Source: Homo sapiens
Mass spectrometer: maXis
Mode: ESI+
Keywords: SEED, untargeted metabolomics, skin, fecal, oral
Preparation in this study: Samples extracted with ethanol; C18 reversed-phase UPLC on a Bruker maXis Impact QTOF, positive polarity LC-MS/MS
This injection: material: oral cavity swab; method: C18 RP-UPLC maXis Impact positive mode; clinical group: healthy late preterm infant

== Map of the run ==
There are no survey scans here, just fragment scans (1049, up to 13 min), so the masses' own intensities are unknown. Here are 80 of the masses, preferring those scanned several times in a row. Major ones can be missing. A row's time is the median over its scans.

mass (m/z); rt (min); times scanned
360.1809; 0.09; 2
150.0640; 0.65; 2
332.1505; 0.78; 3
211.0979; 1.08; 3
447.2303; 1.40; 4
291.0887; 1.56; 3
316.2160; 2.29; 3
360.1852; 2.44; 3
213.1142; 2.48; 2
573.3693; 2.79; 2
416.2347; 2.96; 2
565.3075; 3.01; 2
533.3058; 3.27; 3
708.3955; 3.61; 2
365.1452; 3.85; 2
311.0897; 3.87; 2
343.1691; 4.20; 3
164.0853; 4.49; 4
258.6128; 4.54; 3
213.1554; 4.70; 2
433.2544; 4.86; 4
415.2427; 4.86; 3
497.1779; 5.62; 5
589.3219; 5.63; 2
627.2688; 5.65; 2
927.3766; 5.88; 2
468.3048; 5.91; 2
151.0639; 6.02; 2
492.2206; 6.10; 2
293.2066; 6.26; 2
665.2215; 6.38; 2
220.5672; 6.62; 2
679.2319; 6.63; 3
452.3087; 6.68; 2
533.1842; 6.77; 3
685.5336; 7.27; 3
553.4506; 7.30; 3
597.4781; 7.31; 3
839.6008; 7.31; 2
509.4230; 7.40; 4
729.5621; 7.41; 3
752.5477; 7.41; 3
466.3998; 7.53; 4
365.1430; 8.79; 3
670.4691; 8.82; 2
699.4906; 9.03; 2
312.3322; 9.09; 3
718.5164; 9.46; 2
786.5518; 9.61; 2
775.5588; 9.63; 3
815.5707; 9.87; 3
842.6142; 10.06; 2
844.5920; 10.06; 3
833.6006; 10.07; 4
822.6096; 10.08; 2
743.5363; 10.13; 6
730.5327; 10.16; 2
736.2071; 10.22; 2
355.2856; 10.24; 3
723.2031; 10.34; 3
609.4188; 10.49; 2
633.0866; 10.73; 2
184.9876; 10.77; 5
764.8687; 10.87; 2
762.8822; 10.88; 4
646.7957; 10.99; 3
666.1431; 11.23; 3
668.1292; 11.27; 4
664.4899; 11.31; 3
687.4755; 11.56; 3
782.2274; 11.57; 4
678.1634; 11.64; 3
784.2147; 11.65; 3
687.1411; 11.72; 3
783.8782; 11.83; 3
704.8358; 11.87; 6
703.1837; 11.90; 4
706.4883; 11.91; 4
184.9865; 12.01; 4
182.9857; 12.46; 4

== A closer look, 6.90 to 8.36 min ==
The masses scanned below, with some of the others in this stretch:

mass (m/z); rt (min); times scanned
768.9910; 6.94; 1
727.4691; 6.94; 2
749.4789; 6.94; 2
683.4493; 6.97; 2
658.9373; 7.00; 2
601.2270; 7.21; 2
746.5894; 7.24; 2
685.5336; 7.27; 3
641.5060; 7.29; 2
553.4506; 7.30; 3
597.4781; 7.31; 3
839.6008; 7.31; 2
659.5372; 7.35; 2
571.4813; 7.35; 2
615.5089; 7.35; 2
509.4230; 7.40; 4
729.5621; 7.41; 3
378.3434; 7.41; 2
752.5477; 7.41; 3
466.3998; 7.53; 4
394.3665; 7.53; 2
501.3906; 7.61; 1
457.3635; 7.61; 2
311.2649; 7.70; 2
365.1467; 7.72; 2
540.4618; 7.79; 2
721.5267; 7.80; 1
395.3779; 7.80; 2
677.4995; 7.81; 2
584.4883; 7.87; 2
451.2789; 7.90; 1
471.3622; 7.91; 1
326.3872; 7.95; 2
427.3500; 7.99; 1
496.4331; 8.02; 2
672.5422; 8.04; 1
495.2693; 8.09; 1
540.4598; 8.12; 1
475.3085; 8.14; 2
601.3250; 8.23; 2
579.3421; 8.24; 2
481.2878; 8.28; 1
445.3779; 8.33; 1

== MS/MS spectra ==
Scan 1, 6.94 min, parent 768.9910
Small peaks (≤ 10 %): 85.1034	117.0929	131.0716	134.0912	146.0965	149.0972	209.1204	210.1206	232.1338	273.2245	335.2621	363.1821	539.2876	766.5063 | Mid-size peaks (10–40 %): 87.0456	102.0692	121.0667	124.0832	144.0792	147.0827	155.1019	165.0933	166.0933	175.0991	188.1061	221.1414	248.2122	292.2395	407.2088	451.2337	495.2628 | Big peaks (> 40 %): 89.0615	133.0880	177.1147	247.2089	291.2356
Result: By mass alone: 117.0929 C6H13O2+, 89.0615 C4H9O2+, 87.0456 C4H7O2+.

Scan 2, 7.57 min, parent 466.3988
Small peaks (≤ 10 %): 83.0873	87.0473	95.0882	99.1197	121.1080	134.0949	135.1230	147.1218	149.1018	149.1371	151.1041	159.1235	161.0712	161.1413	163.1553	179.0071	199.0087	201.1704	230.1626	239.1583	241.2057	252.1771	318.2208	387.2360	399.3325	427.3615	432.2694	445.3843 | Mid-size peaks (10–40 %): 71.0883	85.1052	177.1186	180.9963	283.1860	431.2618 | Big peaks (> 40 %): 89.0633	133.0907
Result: By mass alone: 163.1553 C6H19N4O+, 83.0873 C6H11+.

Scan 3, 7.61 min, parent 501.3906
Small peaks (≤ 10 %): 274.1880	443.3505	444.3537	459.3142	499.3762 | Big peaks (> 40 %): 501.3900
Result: Candidate ion formulas, none certain: C27H53N2O6+ 0.10.

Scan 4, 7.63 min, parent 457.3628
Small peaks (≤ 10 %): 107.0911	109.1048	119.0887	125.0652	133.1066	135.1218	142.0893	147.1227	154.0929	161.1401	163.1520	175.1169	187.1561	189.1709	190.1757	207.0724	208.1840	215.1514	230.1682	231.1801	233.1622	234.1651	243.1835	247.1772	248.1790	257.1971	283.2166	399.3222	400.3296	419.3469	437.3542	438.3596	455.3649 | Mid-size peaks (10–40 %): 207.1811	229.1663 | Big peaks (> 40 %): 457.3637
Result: Precursor loses HF to 437.3542. By mass alone: 161.1401 C6H17N4O+.

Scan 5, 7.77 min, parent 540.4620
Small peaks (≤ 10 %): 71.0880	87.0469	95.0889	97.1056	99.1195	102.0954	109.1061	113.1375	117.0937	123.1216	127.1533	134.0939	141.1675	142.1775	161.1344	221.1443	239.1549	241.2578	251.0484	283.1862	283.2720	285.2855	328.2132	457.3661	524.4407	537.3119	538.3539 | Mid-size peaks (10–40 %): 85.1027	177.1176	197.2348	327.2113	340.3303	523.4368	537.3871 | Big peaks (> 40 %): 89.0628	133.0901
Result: Ion formula probably C32H62NO5+. This scan alone may not settle the call.
Fragment ions:
85.1027: C6H13+
161.1344: C12H17+
523.4368: C32H59O5+ (NH3 lost)

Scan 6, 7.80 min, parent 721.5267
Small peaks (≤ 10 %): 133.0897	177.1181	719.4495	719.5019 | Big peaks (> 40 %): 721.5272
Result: Ion formula probably C40H74NaO9+. Another ion of the same compound would help confirm this.

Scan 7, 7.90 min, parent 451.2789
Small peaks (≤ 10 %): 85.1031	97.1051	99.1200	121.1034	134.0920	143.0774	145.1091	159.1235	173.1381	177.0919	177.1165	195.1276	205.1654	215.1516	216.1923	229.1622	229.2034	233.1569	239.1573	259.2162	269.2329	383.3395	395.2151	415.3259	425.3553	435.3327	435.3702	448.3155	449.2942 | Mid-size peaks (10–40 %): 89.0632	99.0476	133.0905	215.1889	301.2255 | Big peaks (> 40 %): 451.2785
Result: Ion formula probably C27H40NaO4+. Another ion of the same compound would help confirm this.

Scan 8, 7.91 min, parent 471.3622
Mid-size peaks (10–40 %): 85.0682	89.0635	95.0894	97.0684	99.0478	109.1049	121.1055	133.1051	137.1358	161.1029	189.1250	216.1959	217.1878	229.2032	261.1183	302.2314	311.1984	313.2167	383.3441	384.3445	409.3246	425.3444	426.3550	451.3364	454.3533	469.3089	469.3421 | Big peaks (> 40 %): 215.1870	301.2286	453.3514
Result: Ion formula probably C29H47N2O3+. This scan alone may not settle the call.
Fragment ions:
189.1250: C8H17N2O3+
216.1959: C12H26NO2+
301.2286: C19H29N2O+
311.1984: C21H27O2+
313.2167: C21H29O2+
383.3441: C26H43N2+ (C3H4O3 lost)
409.3246: C27H41N2O+ (C2H6O2 lost)
453.3514: C29H45N2O2+ (H2O lost)

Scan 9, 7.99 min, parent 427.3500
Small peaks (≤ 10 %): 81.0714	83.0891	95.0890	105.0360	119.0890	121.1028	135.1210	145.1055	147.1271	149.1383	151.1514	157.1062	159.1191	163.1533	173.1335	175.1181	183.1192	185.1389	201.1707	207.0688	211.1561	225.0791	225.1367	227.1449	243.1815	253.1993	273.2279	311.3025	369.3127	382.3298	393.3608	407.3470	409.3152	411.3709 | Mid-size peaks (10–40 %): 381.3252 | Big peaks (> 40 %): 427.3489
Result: Precursor loses HF to 407.3470, H2S to 393.3608. By mass alone: 149.1383 C5H17N4O+, 121.1028 C9H13+, 81.0714 C6H9+.

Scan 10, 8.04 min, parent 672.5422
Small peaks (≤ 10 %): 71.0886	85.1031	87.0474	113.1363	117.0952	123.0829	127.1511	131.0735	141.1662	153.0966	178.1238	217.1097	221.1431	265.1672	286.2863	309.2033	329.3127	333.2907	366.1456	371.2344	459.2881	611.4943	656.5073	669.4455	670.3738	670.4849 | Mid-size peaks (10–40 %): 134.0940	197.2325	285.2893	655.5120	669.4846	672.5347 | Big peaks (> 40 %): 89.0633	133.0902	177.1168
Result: Ion formula probably C38H74NO8+. This scan alone may not settle the call.
Fragment ions:
85.1031: C6H13+
611.4943: C36H67O7+ (C2H7NO lost)
655.5120: C38H71O8+ (NH3 lost)
656.5073: C37H70NO8+ (CH4 lost)
672.5347: C38H74NO8+ (precursor)

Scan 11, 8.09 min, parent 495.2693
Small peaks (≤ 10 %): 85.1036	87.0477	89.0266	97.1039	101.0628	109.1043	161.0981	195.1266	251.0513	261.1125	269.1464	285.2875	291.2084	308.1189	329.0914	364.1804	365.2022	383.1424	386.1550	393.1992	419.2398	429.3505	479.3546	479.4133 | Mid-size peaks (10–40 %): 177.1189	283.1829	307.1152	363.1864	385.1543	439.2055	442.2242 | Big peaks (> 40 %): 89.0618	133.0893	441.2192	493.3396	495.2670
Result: Ion formula probably C30H40O4P+. This scan alone may not settle the call.

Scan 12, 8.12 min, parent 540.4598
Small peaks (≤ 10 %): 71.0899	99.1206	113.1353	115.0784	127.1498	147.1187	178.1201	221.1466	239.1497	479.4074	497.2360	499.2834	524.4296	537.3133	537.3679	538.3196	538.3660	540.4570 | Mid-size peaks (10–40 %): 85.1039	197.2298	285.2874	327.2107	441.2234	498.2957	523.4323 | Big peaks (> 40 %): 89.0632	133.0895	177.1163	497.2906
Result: Precursor loses NH3 to 523.4323. By mass alone: 127.1498 C9H19+.

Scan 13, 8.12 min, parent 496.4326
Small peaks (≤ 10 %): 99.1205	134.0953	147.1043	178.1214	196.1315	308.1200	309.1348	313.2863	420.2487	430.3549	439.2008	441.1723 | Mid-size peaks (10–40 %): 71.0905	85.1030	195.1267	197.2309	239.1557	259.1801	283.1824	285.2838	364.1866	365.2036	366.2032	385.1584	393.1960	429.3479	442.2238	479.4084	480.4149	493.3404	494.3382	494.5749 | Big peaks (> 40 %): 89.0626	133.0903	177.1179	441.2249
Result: Precursor loses NH3 to 479.4084. By mass alone: 85.1030 C6H13+.

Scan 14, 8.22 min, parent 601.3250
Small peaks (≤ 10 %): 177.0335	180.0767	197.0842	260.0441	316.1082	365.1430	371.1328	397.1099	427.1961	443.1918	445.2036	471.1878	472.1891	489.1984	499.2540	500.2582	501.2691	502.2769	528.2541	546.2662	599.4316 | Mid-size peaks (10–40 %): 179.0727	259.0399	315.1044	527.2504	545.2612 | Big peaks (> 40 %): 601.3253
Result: Precursor loses C4H8 to 545.2612. Candidate ion formulas, none certain: C30H49O12+ 0.16.

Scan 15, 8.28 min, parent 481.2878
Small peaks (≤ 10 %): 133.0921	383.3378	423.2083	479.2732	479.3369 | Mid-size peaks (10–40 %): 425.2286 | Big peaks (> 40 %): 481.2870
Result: Ion formula probably C32H37N2O2+. This scan alone may not settle the call.

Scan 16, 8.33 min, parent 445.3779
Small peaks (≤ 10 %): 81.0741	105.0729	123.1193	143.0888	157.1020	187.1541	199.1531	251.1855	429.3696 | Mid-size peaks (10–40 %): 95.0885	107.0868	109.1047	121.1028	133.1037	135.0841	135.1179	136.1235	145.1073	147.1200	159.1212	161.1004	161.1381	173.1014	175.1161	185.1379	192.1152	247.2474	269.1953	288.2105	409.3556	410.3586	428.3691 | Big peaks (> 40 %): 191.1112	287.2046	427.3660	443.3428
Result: Precursor loses H2O to 427.3660, 2 H2O to 409.3556. By mass alone: 135.1179 C10H15+, 121.1028 C9H13+, 107.0868 C8H11+.

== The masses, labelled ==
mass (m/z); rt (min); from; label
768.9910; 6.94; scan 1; unknown
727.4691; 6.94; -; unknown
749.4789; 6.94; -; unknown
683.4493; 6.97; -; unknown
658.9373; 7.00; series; likely a PEG-type polymer or detergent, in a series 44.026 Da apart in neutral mass
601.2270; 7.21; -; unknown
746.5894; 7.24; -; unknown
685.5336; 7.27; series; likely a PEG-type polymer or detergent, in a series 44.026 Da apart in neutral mass
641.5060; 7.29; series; likely a PEG-type polymer or detergent, in a series 44.026 Da apart in neutral mass
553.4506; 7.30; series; likely a PEG-type polymer or detergent, in a series 44.026 Da apart in neutral mass
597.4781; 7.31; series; likely a PEG-type polymer or detergent, in a series 44.026 Da apart in neutral mass
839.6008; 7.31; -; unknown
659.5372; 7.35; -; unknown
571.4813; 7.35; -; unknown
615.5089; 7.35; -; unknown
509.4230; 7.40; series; likely a PEG-type polymer or detergent, in a series 44.026 Da apart in neutral mass
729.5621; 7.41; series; likely a PEG-type polymer or detergent, in a series 44.026 Da apart in neutral mass
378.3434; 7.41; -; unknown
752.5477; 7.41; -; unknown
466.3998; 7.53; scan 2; unknown
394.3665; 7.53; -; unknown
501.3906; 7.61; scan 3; unknown
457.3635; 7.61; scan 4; unknown
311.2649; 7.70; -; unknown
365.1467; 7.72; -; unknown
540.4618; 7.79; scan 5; tentatively C32H62NO5+, in a PEG-type series, so probably a contaminant
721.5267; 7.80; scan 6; tentatively C40H74NaO9+
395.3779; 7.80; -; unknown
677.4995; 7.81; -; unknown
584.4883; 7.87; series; likely a PEG-type polymer or detergent, in a series 44.026 Da apart in neutral mass
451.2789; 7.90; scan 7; tentatively C27H40NaO4+
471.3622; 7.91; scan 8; tentatively C29H47N2O3+
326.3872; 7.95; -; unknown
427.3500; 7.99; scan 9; unknown
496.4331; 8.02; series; likely a PEG-type polymer or detergent, in a series 44.026 Da apart in neutral mass
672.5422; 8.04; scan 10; tentatively C38H74NO8+, in a PEG-type series, so probably a contaminant
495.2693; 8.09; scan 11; tentatively C30H40O4P+
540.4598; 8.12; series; likely a PEG-type polymer or detergent, in a series 44.026 Da apart in neutral mass
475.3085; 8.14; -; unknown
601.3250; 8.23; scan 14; unknown
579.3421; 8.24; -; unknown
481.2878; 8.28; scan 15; tentatively C32H37N2O2+
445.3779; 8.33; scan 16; unknown